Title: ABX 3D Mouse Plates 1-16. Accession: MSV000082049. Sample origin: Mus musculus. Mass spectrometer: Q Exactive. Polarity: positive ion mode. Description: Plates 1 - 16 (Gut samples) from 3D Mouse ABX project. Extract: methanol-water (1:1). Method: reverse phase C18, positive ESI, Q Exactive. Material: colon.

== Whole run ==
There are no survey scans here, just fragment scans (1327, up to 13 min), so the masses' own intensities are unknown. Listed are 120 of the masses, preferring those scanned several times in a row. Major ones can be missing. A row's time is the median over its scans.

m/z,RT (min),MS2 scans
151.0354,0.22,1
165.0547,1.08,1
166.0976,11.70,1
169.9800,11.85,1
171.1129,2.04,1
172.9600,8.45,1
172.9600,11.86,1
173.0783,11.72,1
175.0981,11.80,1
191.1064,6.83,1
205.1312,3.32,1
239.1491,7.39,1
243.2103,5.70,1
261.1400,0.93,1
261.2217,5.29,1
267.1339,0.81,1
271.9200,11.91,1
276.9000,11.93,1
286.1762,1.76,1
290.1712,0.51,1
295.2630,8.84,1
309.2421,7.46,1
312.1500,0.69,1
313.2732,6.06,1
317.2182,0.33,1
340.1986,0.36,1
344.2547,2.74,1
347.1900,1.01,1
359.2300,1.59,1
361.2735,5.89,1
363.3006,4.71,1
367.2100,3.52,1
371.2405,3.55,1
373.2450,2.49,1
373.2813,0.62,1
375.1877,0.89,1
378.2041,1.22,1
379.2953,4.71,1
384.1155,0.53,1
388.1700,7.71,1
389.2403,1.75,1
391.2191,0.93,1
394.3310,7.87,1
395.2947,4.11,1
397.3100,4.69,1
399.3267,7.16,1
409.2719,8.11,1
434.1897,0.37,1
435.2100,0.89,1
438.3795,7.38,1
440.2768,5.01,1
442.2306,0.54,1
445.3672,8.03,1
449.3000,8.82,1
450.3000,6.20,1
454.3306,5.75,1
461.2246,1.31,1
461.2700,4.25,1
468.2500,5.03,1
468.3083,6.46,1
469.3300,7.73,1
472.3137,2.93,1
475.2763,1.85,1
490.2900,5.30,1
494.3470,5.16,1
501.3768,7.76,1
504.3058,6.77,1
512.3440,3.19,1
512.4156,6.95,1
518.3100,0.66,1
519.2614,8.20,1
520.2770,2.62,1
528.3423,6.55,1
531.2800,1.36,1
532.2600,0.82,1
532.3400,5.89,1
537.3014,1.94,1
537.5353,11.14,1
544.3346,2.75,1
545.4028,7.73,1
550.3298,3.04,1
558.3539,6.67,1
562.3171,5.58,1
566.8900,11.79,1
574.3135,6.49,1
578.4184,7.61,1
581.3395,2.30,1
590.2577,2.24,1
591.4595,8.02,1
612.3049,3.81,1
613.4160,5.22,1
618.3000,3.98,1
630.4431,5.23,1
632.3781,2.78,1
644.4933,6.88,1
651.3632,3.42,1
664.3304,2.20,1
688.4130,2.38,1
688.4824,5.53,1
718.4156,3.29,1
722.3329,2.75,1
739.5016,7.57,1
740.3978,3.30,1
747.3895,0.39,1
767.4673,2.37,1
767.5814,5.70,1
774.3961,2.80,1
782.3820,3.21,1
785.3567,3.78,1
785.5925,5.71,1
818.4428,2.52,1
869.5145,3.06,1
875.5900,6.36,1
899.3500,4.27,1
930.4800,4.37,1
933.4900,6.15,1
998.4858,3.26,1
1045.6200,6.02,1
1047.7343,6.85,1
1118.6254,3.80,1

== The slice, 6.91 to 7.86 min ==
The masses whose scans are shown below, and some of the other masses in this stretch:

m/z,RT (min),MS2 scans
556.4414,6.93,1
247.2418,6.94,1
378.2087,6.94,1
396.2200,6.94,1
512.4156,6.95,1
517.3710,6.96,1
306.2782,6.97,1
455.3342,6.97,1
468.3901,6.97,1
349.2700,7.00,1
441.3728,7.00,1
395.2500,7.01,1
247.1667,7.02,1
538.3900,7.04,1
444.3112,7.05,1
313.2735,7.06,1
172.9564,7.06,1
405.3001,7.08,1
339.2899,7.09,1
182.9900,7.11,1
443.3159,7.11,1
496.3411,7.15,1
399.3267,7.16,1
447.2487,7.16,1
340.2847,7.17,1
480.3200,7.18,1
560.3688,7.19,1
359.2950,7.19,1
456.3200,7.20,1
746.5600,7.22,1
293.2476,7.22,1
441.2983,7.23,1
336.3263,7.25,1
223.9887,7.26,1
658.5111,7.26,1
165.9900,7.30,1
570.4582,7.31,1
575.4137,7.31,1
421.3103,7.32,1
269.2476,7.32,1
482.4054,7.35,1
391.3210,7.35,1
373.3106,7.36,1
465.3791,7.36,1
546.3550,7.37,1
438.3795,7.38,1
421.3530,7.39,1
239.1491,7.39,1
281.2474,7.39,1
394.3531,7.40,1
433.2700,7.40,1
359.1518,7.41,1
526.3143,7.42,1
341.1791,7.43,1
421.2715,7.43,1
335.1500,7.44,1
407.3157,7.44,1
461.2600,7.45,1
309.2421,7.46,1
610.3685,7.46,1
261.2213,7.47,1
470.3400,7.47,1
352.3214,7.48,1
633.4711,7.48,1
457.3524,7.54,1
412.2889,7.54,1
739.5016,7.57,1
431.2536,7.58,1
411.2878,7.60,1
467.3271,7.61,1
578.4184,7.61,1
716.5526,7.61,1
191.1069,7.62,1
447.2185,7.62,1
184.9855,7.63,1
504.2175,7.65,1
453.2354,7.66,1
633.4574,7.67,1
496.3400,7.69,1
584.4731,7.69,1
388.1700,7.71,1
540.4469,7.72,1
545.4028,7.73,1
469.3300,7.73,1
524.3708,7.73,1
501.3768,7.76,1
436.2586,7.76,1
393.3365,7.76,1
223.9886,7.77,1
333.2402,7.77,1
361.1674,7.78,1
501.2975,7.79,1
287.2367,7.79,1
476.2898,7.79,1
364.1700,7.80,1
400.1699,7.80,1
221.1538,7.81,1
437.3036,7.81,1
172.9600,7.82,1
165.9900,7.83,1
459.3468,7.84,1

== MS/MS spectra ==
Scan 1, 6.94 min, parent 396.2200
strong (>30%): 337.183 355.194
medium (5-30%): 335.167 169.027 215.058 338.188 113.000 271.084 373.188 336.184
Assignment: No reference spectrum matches. Tentative formulas, best first: C21H34NO4S+, score 0.60. The first would be C21H33NO4S as [M+H]+. If C21H34NO4S+: assigned ions: 355.194 C19H31O4S+, 337.183 C19H29O3S+, 335.167 C19H27O3S+.

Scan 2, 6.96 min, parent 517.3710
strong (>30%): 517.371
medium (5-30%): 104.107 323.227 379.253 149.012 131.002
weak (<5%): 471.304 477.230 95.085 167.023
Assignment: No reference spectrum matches. No confident formula. Fragments with one fitting formula: 104.107 C5H14NO+, 95.085 C7H11+. Commonly read as 104.107 (choline), though other structures fit.

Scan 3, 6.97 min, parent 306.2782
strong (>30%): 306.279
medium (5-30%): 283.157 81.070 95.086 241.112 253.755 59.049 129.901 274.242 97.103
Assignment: Ion formula probably C20H36NO+. A better scan would help confirm this.

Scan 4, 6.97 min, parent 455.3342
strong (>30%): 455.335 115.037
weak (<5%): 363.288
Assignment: Ion C24H48NaO6+, likely [M+Na]+ of C24H48O6; structure open.
Peak assignments: 455.335 = precursor | 363.288 = C21H40NaO3+ (C3H8O3 lost) | 115.037 = C3H8NaO3+

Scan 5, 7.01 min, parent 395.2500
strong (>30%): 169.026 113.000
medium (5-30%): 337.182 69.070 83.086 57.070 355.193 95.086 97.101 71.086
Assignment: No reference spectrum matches. No confident formula. Fragments with one fitting formula: 97.101 C7H13+, 95.086 C7H11+, 83.086 C6H11+, 71.086 C5H11+, 69.070 C5H9+, 57.070 C4H9+.

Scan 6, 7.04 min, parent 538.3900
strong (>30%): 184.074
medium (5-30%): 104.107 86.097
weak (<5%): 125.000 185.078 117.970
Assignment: A weak lead: LPC 19:0, C27H56NO7P, [M+H]+.
Peak assignments: 184.074 = C5H15NO4P+ | 104.107 = C5H14NO+ | 86.097 = C5H12N+

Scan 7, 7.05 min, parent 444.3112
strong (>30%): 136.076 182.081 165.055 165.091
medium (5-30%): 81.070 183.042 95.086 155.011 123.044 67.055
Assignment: A weak lead: FA 18:2 amide of tyrosine, C27H41NO4, [M+H]+.
Peak assignments: 182.081 = C9H12NO3+ | 165.091 = C10H13O2+ | 165.055 = C9H9O3+ | 136.076 = C8H10NO+ | 123.044 = C7H7O2+ | 95.086 = C7H11+ | 81.070 = C6H9+ | 67.055 = C5H7+

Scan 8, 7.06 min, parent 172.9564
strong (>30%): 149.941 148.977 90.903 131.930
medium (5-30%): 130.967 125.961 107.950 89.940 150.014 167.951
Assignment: Likely inorganic or metal-containing ion.

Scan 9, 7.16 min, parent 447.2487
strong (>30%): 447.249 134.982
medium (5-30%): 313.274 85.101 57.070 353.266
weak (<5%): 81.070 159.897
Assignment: Tentatively CCCCCCCCCCCCCCCC(=O)OCC(O)COP(=O)(O)OC or a related isomer (C20H41O7P, [M+Na]+). Class: Glycerophospholipids.
Peak assignments: 447.249 = precursor | 353.266 = C19H38NaO4+ (CH3O3P lost) | 313.274 = C19H37O3+ | 134.982 = CH5NaO4P+ | 85.101 = C6H13+ | 81.070 = C6H9+ | 57.070 = C4H9+

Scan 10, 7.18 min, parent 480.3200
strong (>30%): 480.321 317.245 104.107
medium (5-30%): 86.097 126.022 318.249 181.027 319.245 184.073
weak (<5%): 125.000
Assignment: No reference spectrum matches. No confident formula. Fragments with one fitting formula: 104.107 C5H14NO+, 86.097 C5H12N+. Commonly read as 104.107 (choline), though other structures fit.

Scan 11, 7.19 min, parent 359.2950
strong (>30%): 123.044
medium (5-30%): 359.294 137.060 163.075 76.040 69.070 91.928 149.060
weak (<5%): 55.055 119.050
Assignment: Ion formula probably C24H39O2+. A better scan would help confirm this.
Peak assignments: 359.294 = precursor | 163.075 = C10H11O2+ | 149.060 = C9H9O2+ | 137.060 = C8H9O2+ | 123.044 = C7H7O2+ | 69.070 = C5H9+ | 55.055 = C4H7+

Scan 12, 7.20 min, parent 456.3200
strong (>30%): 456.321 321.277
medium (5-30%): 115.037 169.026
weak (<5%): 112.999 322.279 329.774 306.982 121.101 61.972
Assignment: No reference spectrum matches. Tentative formulas, best first: C25H43N3NaO3+, score 0.13.

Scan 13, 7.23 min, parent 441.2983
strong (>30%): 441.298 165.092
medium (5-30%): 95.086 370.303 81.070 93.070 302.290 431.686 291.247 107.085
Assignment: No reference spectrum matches. Tentative formulas, best first: C28H41O4+, score 0.13. Fragments with one fitting formula: 165.092 C10H13O2+, 107.085 C8H11+, 95.086 C7H11+, 93.070 C7H9+, 81.070 C6H9+.

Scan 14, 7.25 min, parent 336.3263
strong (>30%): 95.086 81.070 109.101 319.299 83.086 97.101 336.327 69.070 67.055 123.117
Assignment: A weak lead: FA 22:2 amide, C22H41NO, [M+H]+.
Peak assignments: 336.327 = precursor | 319.299 = C22H39O+ (NH3 lost) | 123.117 = C9H15+ | 109.101 = C8H13+ | 97.101 = C7H13+ | 95.086 = C7H11+ | 83.086 = C6H11+ | 81.070 = C6H9+ | 69.070 = C5H9+ | 67.055 = C5H7+

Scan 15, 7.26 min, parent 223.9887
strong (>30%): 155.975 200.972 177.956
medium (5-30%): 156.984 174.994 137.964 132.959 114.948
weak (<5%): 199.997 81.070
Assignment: Likely inorganic or metal-containing ion.

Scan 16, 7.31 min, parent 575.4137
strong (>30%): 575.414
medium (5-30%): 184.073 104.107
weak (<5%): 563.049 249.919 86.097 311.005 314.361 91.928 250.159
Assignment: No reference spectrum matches. No confident formula. Fragments with one fitting formula: 104.107 C5H14NO+, 86.097 C5H12N+. Commonly read as 104.107 (choline), though other structures fit.

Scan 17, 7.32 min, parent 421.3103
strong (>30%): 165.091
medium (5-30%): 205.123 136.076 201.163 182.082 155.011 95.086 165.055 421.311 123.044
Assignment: Ion formula probably C29H41O2+. A better scan would help confirm this.
Chance of each structure: CC(C)=CCCC(C)=CC=CC(C)=CC=CC1(C)CCc2c(C)c(O)c(C)c(C)c2O1 as [M+H]+ 0.12 | COc1cc(C)c(OC)c(CC=C(C)CC(O)C=C(C)CCC=C(C)C(O)CC=C(C)C)c1 as [M+H-2H2O]+ (in silico) 0.03 | other 0.85
Peak assignments: 421.311 = precursor | 205.123 = C13H17O2+ | 165.091 = C10H13O2+ | 123.044 = C7H7O2+ | 95.086 = C7H11+

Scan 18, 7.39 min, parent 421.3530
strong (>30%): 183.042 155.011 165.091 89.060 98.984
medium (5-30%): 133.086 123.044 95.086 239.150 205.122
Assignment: Composition C23H49O6+; not identified further. A better scan would help confirm this. Much of the strong signal is not assigned to this ion.

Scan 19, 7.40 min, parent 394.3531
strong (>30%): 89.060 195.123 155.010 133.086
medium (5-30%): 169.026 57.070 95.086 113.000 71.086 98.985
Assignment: Ion formula probably C21H48NO5+.
Chance of each structure for C21H44O5 [M+NH4]+: 2-[2-[2-(2-tridecoxyethoxy)ethoxy]ethoxy]ethanol, CCCCCCCCCCCCCOCCOCCOCCOCCO 0.27 | 2-[2-[2-(2-tridecan-7-yloxyethoxy)ethoxy]ethoxy]ethanol, CCCCCCC(CCCCCC)OCCOCCOCCOCCO 0.04 | CCCCCCCCCCCC(C)OCCOCCOCCOCCO (in silico) 0.04 | other 0.65
Peak assignments: 195.123 = C8H19O5+ | 95.086 = C7H11+ | 71.086 = C5H11+ | 57.070 = C4H9+

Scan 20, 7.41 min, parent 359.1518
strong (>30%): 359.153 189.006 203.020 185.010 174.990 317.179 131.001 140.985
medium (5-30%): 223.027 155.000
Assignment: Likely metal adduct ion.

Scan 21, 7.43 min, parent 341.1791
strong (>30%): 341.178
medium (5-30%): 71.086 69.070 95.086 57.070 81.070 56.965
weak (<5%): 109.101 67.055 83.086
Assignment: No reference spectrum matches. Tentative formulas, best first: C14H29O9+, score 0.17. Fragments with one fitting formula: 109.101 C8H13+, 95.086 C7H11+, 83.086 C6H11+, 81.070 C6H9+, 71.086 C5H11+, 69.070 C5H9+, 67.055 C5H7+, 57.070 C4H9+.

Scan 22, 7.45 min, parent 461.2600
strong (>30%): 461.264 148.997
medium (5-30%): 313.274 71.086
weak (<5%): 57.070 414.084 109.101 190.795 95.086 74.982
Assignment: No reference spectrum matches. No confident formula. Fragments with one fitting formula: 109.101 C8H13+, 95.086 C7H11+, 71.086 C5H11+, 57.070 C4H9+.

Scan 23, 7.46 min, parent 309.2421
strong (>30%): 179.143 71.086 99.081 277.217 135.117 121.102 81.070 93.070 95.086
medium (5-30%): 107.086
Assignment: A weak lead: FA 18:3;O methyl ester, C19H32O3, [M+H]+.
Peak assignments: 277.217 = C18H29O2+ (CH4O lost) | 179.143 = C12H19O+ | 135.117 = C10H15+ | 121.102 = C9H13+ | 107.086 = C8H11+ | 99.081 = C6H11O+ | 95.086 = C7H11+ | 93.070 = C7H9+ | 81.070 = C6H9+ | 71.086 = C5H11+

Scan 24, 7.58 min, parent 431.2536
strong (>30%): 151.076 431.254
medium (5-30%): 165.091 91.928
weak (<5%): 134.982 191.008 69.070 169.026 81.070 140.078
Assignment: Ion formula probably C24H35N2O5+. A better scan would help confirm this.
Peak assignments: 431.254 = precursor | 165.091 = C10H13O2+ | 151.076 = C9H11O2+

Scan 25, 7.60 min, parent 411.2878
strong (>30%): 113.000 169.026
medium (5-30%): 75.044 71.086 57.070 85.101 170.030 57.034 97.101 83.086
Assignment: Tentatively mlpa(O-16:0), CCCCCCCCCCCCCCCCOCC(O)COP(=O)(O)OC or a related isomer (C20H43O6P, [M+H]+).
Peak assignments: 169.026 = C4H10O5P+ | 113.000 = CH6O4P+ | 97.101 = C7H13+ | 85.101 = C6H13+ | 83.086 = C6H11+ | 75.044 = C3H7O2+ | 71.086 = C5H11+ | 57.070 = C4H9+ | 57.034 = C3H5O+

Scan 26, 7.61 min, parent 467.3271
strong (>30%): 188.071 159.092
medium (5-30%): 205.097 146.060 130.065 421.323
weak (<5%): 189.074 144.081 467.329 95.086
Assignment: A weak lead: FA 18:2 amide of tryptophan, C29H42N2O3, [M+H]+.
Peak assignments: 467.329 = precursor | 421.323 = C28H41N2O+ (CH2O2 lost) | 205.097 = C11H13N2O2+ | 188.071 = C11H10NO2+ | 159.092 = C10H11N2+ | 146.060 = C9H8NO+ | 130.065 = C9H8N+

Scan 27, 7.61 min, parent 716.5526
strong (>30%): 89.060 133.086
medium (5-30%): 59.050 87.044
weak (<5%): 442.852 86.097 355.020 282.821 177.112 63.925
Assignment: Ion C36H78NO12+, likely [M+NH4]+ of C36H74O12; structure open.
Chance of each structure for C36H74O12 [M+NH4]+: CCCCCCCCCCCCCCOCCOCCOCCOCCOCCOCCOCCOCCOCCOCCOCCO 0.46 | other 0.54
Peak assignments: 177.112 = C8H17O4+ | 133.086 = C6H13O3+ | 89.060 = C4H9O2+ | 87.044 = C4H7O2+ | 59.050 = C3H7O+

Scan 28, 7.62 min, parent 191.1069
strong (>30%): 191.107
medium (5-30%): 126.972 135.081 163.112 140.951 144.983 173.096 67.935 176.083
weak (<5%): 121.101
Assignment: Composition C12H15O2+; not identified further.

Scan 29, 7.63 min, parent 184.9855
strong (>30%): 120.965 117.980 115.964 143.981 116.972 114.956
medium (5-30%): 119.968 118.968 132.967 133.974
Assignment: Likely inorganic or metal-containing ion.

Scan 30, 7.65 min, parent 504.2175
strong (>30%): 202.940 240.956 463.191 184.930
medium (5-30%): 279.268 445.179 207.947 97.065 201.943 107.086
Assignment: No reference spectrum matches. No confident formula. Fragments with one fitting formula: 107.086 C8H11+.

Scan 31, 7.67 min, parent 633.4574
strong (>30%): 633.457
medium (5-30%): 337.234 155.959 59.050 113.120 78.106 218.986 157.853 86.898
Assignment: Ion formula probably C32H66NaO10+. Another ion of the same compound would help confirm this.

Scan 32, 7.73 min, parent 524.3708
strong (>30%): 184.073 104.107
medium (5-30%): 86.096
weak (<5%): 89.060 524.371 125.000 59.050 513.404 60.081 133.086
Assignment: lysophosphatidylcholine; LPC 18:0; C26H54NO7P; [M+H]+. The spectrum gives chain length, not branching or attachment site.
Peak assignments: 524.371 = precursor | 184.073 = C5H15NO4P+ | 104.107 = C5H14NO+ | 86.096 = C5H12N+

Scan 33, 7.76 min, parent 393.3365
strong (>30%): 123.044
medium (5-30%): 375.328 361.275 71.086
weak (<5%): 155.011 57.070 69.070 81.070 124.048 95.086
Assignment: Ion C25H45O3+, likely [M+H]+ of C25H44O3; structure open.
Chance of each structure for C25H44O3 [M+H]+: 5-(2-hydroxynonadecyl)benzene-1,3-diol, CCCCCCCCCCCCCCCCCC(O)Cc1cc(O)cc(O)c1 (in silico) 0.10 | other 0.90
Peak assignments: 375.328 = C25H43O2+ (H2O lost) | 123.044 = C7H7O2+ | 71.086 = C5H11+

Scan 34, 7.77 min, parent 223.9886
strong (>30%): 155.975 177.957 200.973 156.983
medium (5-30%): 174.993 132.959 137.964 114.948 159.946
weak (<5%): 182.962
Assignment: Likely inorganic or metal-containing ion.

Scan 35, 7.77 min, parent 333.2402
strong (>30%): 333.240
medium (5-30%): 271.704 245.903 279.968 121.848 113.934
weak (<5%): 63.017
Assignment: Ion formula probably C19H34NaO3+. Another ion of the same compound would help confirm this.

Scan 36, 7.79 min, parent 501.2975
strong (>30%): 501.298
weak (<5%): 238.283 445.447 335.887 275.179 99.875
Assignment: Ion formula probably C24H47NaO7P+. Another ion of the same compound would help confirm this.

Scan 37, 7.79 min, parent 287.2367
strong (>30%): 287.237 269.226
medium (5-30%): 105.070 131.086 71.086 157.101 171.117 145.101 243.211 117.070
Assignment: Ion C20H31O+, likely [M+H-H2O]+ of C20H32O2; structure open.
Peak assignments: 287.237 = precursor | 269.226 = C20H29+ (H2O lost) | 243.211 = C18H27+ (C2H4O lost) | 171.117 = C13H15+ | 157.101 = C12H13+ | 145.101 = C11H13+ | 131.086 = C10H11+ | 117.070 = C9H9+ | 105.070 = C8H9+ | 71.086 = C5H11+

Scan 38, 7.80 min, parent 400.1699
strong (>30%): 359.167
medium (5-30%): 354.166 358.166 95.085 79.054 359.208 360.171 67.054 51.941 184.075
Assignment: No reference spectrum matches. No confident formula. Neutral losses: CH2O2 to 354.166. Fragments with one fitting formula: 95.085 C7H11+, 79.054 C6H7+, 67.054 C5H7+.

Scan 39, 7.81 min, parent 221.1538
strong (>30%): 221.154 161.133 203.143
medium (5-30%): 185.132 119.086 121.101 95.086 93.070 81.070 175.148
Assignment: Ion C14H21O2+, likely [M+H]+ of C14H20O2; structure open.
Peak assignments: 221.154 = precursor | 203.143 = C14H19O+ (H2O lost) | 185.132 = C14H17+ (2 H2O lost) | 175.148 = C13H19+ (CH2O2 lost) | 161.133 = C12H17+ (C2H4O2 lost) | 121.101 = C9H13+ | 119.086 = C9H11+ | 95.086 = C7H11+ | 93.070 = C7H9+ | 81.070 = C6H9+

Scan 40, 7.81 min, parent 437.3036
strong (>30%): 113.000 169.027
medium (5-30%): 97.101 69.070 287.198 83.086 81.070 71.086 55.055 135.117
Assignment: Ion C22H46O6P+, likely [M+H]+ of C22H45O6P; structure open.
Chance of each structure for C22H45O6P [M+H]+: CCCCCCCCC=CCCCCCCCCOCC(O)COP(=O)(O)OC (in silico) 0.18 | other 0.82
Peak assignments: 169.027 = C4H10O5P+ | 135.117 = C10H15+ | 113.000 = CH6O4P+ | 97.101 = C7H13+ | 83.086 = C6H11+ | 81.070 = C6H9+ | 71.086 = C5H11+ | 69.070 = C5H9+ | 55.055 = C4H7+

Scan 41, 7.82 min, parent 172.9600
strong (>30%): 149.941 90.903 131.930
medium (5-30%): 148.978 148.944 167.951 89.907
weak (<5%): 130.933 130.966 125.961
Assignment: Likely inorganic or metal-containing ion.

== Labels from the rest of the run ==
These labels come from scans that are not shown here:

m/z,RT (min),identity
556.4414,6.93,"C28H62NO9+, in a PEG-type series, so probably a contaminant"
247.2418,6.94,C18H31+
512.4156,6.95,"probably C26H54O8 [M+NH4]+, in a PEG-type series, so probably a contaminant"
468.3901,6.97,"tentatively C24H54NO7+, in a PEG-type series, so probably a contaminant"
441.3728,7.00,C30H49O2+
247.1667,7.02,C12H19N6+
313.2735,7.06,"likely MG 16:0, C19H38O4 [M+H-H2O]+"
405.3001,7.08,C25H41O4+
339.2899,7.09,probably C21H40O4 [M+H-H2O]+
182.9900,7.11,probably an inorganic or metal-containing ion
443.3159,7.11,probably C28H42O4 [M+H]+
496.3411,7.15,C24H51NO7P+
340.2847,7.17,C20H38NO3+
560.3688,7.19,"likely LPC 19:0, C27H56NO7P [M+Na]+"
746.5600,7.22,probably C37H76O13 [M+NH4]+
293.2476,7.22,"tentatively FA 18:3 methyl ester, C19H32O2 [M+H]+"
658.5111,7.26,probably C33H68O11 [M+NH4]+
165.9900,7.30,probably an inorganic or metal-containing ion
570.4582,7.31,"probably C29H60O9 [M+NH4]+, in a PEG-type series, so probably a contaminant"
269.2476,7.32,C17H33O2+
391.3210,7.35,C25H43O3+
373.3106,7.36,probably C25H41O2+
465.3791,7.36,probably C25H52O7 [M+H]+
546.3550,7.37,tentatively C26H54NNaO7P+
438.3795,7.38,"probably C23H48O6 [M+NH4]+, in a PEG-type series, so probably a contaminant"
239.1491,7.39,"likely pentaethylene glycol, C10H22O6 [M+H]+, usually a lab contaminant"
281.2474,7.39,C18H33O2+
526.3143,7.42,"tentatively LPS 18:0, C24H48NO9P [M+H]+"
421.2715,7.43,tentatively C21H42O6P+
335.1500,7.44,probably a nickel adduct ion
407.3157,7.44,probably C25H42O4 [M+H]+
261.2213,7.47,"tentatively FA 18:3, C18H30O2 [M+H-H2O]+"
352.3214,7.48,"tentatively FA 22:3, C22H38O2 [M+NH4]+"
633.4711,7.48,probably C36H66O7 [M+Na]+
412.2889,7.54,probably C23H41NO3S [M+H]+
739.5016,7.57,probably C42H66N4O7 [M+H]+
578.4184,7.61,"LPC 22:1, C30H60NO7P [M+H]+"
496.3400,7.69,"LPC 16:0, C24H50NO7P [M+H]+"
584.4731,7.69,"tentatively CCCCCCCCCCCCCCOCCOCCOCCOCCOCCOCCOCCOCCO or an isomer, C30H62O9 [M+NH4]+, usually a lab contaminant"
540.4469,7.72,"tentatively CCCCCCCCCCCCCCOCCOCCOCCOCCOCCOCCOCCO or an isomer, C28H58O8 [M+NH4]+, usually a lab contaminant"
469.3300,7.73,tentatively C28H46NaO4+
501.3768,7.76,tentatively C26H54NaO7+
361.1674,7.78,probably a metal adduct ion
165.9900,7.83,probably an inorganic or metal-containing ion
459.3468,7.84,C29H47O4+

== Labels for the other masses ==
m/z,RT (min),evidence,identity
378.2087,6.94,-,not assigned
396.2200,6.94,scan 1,not assigned
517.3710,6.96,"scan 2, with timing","probably [M+Na]+ of the molecule that gives 512.4156 (C26H54O8), in a PEG-type series, so probably a contaminant"
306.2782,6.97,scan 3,tentatively C20H36NO+
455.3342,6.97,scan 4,probably C24H48O6 [M+Na]+
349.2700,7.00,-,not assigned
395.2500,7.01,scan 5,not assigned
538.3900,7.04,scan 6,"tentatively LPC 19:0, C27H56NO7P [M+H]+"
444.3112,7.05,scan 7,"tentatively FA 18:2 amide of tyrosine, C27H41NO4 [M+H]+"
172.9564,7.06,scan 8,probably an inorganic or metal-containing ion
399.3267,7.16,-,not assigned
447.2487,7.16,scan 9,"tentatively CCCCCCCCCCCCCCCC(=O)OCC(O)COP(=O)(O)OC or an isomer, C20H41O7P [M+Na]+"
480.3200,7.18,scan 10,not assigned
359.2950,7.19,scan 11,tentatively C24H39O2+
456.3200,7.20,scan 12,not assigned
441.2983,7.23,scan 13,not assigned
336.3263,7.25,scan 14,"tentatively FA 22:2 amide, C22H41NO [M+H]+, usually a lab contaminant"
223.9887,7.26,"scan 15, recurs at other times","probably an inorganic or metal-containing ion (perhaps background, or a peak's tail)"
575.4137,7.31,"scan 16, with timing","probably [M+Na]+ of the molecule that gives 570.4582 (C29H60O9), in a PEG-type series, so probably a contaminant"
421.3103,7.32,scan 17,tentatively C29H41O2+
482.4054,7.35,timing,probably [M+NH4]+ of the molecule that gives 465.3791 (C25H52O7)
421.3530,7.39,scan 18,probably C23H49O6+ (the spectrum may be mixed)
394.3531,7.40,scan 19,"tentatively C21H48NO5+, in a PEG-type series, so probably a contaminant"
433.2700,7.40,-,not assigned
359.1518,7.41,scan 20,probably a metal adduct ion
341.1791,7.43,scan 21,not assigned
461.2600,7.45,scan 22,not assigned
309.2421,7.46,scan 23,"tentatively FA 18:3;O methyl ester, C19H32O3 [M+H]+"
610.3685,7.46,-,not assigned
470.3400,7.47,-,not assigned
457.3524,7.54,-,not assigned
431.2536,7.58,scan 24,tentatively C24H35N2O5+
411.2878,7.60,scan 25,"tentatively mlpa(O-16:0) or an isomer, C20H43O6P [M+H]+"
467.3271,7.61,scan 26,"tentatively FA 18:2 amide of tryptophan, C29H42N2O3 [M+H]+"
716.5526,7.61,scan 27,probably C36H74O12 [M+NH4]+
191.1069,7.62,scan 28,probably C12H15O2+
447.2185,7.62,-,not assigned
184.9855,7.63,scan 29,probably an inorganic or metal-containing ion
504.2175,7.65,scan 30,not assigned
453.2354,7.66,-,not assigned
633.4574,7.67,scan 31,tentatively C32H66NaO10+
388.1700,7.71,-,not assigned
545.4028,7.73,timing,"probably [M+Na]+ of the molecule that gives 540.4469 (tentatively CCCCCCCCCCCCCCOCCOCCOCCOCCOCCOCCOCCO or an isomer), usually a lab contaminant"
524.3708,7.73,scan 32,"LPC 18:0, C26H54NO7P [M+H]+"
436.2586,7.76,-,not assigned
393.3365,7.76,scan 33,probably C25H44O3 [M+H]+
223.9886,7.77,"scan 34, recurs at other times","probably an inorganic or metal-containing ion (perhaps background, or a peak's tail)"
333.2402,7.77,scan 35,tentatively C19H34NaO3+
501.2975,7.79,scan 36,tentatively C24H47NaO7P+
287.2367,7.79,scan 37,probably C20H32O2 [M+H-H2O]+
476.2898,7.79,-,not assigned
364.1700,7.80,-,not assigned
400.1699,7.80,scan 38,not assigned
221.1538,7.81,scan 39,probably C14H20O2 [M+H]+
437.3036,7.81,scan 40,probably C22H45O6P [M+H]+
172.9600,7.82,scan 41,probably an inorganic or metal-containing ion

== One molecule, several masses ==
- At 6.95 min, 2 masses probably come from one molecule, C26H54O8, in a PEG-type series, so probably a contaminant: 512.4156 [M+NH4]+ and 517.3710 [M+Na]+.
- At 7.31 min, 2 masses probably come from one molecule, C29H60O9, in a PEG-type series, so probably a contaminant: 570.4582 [M+NH4]+ and 575.4137 [M+Na]+.
- At 7.36 min, 2 masses probably come from one molecule, C25H52O7: 465.3791 [M+H]+ and 482.4054 [M+NH4]+.
- At 7.72 min, 2 masses probably come from one molecule, tentatively CCCCCCCCCCCCCCOCCOCCOCCOCCOCCOCCOCCO or an isomer (C28H58O8), usually a lab contaminant: 540.4469 [M+NH4]+ and 545.4028 [M+Na]+.